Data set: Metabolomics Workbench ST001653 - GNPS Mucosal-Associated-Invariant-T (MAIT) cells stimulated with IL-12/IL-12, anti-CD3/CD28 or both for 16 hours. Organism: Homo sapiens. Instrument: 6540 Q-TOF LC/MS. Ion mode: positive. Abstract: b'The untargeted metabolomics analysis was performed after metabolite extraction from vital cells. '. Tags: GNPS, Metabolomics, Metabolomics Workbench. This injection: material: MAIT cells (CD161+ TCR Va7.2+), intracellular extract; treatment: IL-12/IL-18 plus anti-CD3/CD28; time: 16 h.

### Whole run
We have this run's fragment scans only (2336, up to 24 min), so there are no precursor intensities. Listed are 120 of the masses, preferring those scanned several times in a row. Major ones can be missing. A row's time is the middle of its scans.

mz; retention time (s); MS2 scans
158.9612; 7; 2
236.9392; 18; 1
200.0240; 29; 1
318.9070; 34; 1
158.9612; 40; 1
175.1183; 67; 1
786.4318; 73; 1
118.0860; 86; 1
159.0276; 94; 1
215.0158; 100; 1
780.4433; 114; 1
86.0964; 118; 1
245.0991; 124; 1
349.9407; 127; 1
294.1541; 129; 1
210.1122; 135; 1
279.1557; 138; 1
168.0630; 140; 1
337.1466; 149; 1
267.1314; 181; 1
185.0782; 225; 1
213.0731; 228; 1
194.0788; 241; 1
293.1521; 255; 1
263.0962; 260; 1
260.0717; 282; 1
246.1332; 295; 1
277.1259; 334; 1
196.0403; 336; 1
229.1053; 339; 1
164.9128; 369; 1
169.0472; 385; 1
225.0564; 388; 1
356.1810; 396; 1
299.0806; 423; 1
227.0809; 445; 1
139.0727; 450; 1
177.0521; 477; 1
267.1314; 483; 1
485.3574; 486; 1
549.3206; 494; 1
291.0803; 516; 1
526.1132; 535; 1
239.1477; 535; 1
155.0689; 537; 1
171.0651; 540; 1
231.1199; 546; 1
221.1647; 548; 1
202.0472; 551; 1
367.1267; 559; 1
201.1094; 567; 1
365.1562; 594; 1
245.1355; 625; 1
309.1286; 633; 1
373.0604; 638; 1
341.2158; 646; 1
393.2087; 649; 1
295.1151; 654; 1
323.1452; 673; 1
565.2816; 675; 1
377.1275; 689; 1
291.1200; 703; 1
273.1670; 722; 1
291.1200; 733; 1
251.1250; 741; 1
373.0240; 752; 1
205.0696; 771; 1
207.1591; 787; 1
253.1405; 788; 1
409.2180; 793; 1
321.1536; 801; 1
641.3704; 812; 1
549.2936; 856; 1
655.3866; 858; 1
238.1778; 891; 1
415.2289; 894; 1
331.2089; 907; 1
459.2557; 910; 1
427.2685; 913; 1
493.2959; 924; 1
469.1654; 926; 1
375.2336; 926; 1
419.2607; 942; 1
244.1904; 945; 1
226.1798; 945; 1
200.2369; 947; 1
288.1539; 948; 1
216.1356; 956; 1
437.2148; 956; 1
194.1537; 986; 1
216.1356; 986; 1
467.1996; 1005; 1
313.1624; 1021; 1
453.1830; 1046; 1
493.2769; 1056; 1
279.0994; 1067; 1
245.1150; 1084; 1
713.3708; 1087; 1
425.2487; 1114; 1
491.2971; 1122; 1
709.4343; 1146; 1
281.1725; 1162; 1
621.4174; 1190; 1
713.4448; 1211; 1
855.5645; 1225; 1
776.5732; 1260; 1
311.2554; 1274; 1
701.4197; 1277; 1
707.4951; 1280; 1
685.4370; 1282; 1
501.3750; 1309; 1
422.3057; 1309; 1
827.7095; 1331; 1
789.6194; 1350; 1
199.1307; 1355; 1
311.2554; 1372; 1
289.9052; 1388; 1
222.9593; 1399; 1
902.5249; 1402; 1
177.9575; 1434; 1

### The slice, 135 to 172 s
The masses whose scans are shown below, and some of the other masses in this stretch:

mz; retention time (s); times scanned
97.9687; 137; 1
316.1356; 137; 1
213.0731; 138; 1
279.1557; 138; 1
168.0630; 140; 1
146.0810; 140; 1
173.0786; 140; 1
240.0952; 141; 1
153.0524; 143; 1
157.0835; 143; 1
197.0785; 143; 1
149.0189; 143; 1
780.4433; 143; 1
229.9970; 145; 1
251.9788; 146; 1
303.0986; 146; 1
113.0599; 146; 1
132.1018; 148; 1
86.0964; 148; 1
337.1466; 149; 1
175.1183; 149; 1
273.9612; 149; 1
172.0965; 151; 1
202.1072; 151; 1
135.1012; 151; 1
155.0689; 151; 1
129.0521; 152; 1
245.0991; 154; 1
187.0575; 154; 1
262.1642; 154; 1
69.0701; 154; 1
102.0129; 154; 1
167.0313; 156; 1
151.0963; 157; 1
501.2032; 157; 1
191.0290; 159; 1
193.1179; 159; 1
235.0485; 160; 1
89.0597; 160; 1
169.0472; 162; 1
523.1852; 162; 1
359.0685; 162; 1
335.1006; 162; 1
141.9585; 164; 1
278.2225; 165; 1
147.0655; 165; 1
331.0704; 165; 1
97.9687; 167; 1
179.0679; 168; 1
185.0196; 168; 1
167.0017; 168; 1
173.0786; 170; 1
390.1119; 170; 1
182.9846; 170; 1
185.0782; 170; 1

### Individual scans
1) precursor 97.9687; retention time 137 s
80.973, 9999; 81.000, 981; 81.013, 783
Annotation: Likely inorganic or metal-containing ion. A better scan would help confirm this. Confidence 0.75.

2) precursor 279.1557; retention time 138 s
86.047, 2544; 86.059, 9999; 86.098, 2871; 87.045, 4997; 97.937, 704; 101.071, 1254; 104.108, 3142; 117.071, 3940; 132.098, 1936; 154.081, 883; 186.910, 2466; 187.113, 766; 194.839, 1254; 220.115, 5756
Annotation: By mass alone: 104.108 C5H14NO+, 101.071 C4H9N2O+, 87.045 C4H7O2+, 86.059 C4H8NO+. Commonly read as 104.108 (choline), though other structures fit. No confident formula. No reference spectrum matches.

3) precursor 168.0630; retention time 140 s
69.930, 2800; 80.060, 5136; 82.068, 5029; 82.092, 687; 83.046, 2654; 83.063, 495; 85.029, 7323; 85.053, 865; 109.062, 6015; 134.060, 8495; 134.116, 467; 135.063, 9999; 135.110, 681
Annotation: Composition C6H11NNaO3+; not identified further. This ion alone may not settle the call. Some main peaks are unassigned, so the spectrum may be mixed.

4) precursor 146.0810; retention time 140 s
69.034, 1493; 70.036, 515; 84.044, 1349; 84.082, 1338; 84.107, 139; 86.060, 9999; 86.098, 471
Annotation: Ion C6H12NO3+, likely [M+H]+ of C6H11NO3; structure open. Confidence 0.95.
Peaks: 86.060 = C4H8NO+ | 84.082 = C5H10N+ | 84.044 = C4H6NO+ | 69.034 = C4H5O+
Candidates for C6H11NO3 [M+H]+, with the chance of each: 4-acetamidobutanoate, CC(=O)NCCCC(=O)O: 37% | other: 63%

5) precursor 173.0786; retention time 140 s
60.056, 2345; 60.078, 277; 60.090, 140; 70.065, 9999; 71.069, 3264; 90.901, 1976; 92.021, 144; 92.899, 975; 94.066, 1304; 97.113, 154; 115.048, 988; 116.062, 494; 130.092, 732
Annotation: Likely inorganic or metal-containing ion. A better scan would help confirm this. Confidence 0.77.

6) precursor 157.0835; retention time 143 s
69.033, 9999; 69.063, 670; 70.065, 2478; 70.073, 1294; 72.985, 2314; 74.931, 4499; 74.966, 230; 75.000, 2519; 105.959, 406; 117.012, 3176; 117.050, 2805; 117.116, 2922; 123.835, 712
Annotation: Likely inorganic or metal-containing ion. A better scan would help confirm this. Confidence 0.74.

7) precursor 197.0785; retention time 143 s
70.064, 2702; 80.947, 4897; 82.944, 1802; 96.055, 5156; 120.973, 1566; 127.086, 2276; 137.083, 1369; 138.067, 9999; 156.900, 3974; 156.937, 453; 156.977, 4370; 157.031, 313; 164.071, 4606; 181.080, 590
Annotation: By mass alone: 96.055 C4H6N3+. No confident formula. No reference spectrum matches.

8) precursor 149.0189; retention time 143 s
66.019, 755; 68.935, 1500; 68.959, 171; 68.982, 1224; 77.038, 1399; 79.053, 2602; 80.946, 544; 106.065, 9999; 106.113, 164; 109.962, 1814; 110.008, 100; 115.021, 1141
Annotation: By mass alone: 77.038 C6H5+. No confident formula. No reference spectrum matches.

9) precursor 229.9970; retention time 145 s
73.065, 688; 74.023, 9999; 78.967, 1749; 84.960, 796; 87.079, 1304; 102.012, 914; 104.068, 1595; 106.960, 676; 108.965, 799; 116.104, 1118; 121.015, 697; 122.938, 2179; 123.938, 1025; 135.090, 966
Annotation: By mass alone: 74.023 C2H4NO2+. No confident formula. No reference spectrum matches.

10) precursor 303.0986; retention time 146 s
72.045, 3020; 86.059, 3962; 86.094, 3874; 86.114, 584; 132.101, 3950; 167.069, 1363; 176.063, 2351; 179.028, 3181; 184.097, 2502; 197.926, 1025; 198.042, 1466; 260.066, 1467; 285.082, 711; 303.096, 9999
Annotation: By mass alone: 86.059 C4H8NO+, 72.045 C3H6NO+. No confident formula. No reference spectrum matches.

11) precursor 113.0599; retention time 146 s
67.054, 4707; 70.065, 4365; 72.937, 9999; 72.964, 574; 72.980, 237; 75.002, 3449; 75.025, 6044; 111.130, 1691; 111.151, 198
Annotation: Neutral losses: CH2O2 to 67.054. By mass alone: 67.054 C5H7+. No confident formula. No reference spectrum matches.

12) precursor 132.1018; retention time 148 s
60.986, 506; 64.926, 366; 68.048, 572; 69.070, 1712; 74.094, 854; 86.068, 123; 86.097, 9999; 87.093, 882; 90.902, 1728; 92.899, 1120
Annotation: Ion C6H14NO2+, likely [M+H]+ of C6H13NO2; structure open. Confidence 0.99. Likely class: Carboxylic acids and derivatives.
Peaks: 86.097 = C5H12N+ | 69.070 = C5H9+
Candidates for C6H13NO2 [M+H]+, with the chance of each: Leucine, CC(C)CC(N)C(=O)O: 34% | Isoleucine, CCC(C)C(N)C(=O)O: 11% | Norleucine, CCCCC(N)C(=O)O: 7% | other: 48%

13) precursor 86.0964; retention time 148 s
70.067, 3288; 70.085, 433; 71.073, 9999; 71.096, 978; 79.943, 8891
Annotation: Composition C5H12N+; not identified further.

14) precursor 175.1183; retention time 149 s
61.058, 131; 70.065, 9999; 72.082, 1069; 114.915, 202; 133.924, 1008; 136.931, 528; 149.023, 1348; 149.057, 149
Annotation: [M+H]+ of C6H14N4O2; best candidate, uncertain: Arginine, NC(N)=NCCCC(N)C(=O)O. Confidence 0.69. Likely class: Carboxylic acids and derivatives.
Peaks: 72.082 = C4H10N+ | 70.065 = C4H8N+
Candidates for C6H14N4O2 [M+H]+, with the chance of each: Arginine, NC(N)=NCCCC(N)C(=O)O: 69% | other: 31%

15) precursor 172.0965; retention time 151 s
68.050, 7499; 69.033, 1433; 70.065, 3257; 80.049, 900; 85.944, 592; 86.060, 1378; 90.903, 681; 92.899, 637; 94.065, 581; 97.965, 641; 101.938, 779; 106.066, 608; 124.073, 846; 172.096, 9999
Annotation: Ion C8H14NO3+, likely [M+H]+ of C8H13NO3; structure open. A better scan would help confirm this. Confidence 0.84.
Peaks: 172.096 = C8H14NO3+ (precursor) | 94.065 = C6H8N+ | 86.060 = C4H8NO+ | 80.049 = C5H6N+ | 70.065 = C4H8N+ | 69.033 = C4H5O+ | 68.050 = C4H6N+
Candidates, with the chance of each: 1,7.alpha.-Diepialexine, OCC1C(O)C(O)C2C(O)CCN12 as [M+H-H2O]+: 6% | Amphorogynine D, O=C(O)C1CCN2CC(O)CC12 as [M+H]+: 4% | other: 90%

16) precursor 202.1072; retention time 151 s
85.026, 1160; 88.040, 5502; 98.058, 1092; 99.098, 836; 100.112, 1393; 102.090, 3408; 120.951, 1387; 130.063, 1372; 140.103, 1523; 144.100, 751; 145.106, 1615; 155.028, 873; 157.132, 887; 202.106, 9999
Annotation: Ion C9H16NO4+, likely [M+H]+ of C9H15NO4; structure open.

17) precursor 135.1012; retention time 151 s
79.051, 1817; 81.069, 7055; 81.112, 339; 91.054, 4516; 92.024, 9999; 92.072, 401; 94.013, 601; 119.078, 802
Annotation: Ion C6H15O3+, likely [M+H]+ of C6H14O3; structure open. Some main peaks are unassigned, so the spectrum may be mixed.

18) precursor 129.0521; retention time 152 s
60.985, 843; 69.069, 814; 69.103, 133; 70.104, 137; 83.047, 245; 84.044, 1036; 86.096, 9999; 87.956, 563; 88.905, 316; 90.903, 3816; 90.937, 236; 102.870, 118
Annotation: Likely inorganic or metal-containing ion. A better scan would help confirm this. Confidence 0.72.

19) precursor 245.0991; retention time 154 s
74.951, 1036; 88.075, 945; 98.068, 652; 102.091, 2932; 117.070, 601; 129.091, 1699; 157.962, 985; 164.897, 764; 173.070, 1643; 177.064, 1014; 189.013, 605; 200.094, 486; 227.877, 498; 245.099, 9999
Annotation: By mass alone: 129.091 C7H13O2+, 117.070 C9H9+, 88.075 C4H10NO+. No confident formula. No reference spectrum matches.

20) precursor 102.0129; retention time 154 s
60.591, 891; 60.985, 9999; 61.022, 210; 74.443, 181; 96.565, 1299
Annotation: Likely inorganic or metal-containing ion. A better scan would help confirm this. Confidence 0.78.

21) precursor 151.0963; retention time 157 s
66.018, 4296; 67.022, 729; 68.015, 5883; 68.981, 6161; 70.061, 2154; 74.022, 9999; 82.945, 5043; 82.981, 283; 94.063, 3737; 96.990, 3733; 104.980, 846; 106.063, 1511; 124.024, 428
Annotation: Ion C6H15O4+, likely [M+H]+ of C6H14O4; structure open. Some main peaks are unassigned, so the spectrum may be mixed.

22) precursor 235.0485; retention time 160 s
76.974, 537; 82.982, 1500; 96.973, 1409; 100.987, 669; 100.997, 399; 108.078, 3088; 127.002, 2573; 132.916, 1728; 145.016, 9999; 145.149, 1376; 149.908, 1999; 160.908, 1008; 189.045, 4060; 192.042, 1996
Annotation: Neutral losses: HNCO to 192.042. By mass alone: 127.002 C5H3O4+. No confident formula. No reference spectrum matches.

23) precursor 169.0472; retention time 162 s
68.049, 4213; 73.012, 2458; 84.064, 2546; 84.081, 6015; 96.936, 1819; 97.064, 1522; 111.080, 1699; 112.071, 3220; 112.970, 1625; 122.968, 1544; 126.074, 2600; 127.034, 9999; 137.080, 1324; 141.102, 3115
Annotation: No confident formula. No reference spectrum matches.

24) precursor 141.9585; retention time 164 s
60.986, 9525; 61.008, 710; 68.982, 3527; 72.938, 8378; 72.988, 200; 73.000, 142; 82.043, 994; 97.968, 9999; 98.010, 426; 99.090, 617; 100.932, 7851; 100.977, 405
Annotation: Likely inorganic or metal-containing ion. Confidence 0.80.

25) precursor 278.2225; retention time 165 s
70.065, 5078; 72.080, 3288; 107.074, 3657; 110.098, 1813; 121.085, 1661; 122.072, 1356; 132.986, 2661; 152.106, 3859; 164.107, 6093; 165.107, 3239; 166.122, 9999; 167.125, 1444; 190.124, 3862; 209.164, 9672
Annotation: Ion C16H28N3O+, likely [M+H]+ of C16H27N3O; structure open. Confidence 0.80.
Peaks: 209.164 = C12H21N2O+ | 166.122 = C10H16NO+ | 164.107 = C10H14NO+ | 152.106 = C9H14NO+ | 122.072 = C6H8N3+ | 107.074 = C7H9N+• | 72.080 = C4H10N+ | 70.065 = C4H8N+

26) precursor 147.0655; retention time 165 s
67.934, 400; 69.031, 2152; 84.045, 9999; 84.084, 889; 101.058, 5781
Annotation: Ion C6H11O4+, likely [M+H]+ of C6H10O4; structure open. Some main peaks are unassigned, so the spectrum may be mixed.

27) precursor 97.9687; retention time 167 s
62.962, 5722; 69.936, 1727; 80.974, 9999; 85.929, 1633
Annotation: Likely inorganic or metal-containing ion. Confidence 0.65.

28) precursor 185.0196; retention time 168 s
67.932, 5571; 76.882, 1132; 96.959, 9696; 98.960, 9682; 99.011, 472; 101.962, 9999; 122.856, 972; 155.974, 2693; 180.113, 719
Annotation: Likely inorganic or metal-containing ion. Confidence 0.65.

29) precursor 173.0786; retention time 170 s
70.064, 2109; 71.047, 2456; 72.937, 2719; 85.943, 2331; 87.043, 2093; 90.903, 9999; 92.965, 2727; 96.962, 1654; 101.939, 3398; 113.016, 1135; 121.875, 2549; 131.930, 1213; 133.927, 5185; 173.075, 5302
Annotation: Likely inorganic or metal-containing ion. A better scan would help confirm this. Confidence 0.77.

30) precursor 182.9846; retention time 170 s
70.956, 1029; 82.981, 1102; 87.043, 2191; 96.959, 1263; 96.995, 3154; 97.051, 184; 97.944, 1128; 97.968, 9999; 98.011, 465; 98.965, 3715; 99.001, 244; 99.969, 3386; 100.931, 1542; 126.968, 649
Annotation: Likely inorganic or metal-containing ion. Confidence 0.80.

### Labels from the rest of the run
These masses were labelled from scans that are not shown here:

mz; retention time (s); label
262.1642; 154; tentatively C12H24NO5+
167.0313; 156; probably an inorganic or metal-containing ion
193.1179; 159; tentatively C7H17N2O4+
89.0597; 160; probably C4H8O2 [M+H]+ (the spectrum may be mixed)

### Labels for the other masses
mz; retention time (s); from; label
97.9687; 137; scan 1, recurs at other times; probably an inorganic or metal-containing ion (perhaps background, or a peak's tail)
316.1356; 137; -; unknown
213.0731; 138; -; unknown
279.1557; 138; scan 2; unknown
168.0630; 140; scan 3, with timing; probably [M+Na]+ of the molecule that gives 146.0810 (C6H11NO3)
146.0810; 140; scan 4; probably C6H11NO3 [M+H]+
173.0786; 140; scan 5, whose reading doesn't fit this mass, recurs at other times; unknown (perhaps background, or a peak's tail)
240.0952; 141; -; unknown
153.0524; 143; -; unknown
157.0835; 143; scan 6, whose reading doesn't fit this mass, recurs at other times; unknown (perhaps background, or a peak's tail)
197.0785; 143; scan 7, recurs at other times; unknown (perhaps background, or a peak's tail)
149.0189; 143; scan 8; unknown
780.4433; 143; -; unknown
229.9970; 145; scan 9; unknown
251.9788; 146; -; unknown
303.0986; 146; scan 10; unknown
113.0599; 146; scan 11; unknown
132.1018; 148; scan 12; probably C6H13NO2 [M+H]+
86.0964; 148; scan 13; probably C5H12N+
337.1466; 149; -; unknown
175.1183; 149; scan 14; tentatively Arginine, C6H14N4O2 [M+H]+
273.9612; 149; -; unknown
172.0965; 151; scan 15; probably C8H13NO3 [M+H]+
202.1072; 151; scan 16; probably C9H15NO4 [M+H]+
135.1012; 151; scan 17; probably C6H14O3 [M+H]+ (the spectrum may be mixed)
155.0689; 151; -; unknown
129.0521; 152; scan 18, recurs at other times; probably an inorganic or metal-containing ion (perhaps background, or a peak's tail)
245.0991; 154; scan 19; unknown
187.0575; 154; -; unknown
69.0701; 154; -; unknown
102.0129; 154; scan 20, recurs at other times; probably an inorganic or metal-containing ion (perhaps background, or a peak's tail)
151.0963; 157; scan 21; probably C6H14O4 [M+H]+ (the spectrum may be mixed)
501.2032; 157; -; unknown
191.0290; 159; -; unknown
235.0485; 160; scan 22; unknown
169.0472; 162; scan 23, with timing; probably [M+Na]+ of the molecule that gives 147.0655 (C6H10O4)
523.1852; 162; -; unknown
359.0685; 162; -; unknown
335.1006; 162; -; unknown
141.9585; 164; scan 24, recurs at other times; probably an inorganic or metal-containing ion (perhaps background, or a peak's tail)
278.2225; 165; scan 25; probably C16H27N3O [M+H]+
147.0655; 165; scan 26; probably C6H10O4 [M+H]+ (the spectrum may be mixed)
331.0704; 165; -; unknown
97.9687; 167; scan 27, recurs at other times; probably an inorganic or metal-containing ion (perhaps background, or a peak's tail)
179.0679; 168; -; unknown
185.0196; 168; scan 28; probably an inorganic or metal-containing ion
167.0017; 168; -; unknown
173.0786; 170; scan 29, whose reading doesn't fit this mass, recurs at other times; unknown (perhaps background, or a peak's tail)
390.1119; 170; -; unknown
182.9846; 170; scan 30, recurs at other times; probably an inorganic or metal-containing ion (perhaps background, or a peak's tail)
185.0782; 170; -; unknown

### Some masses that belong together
- At 140 s, 2 masses probably come from one molecule, C6H11NO3: 146.0810 [M+H]+ and 168.0630 [M+Na]+.
- At 165 s, 2 masses probably come from one molecule, C6H10O4: 147.0655 [M+H]+ and 169.0472 [M+Na]+.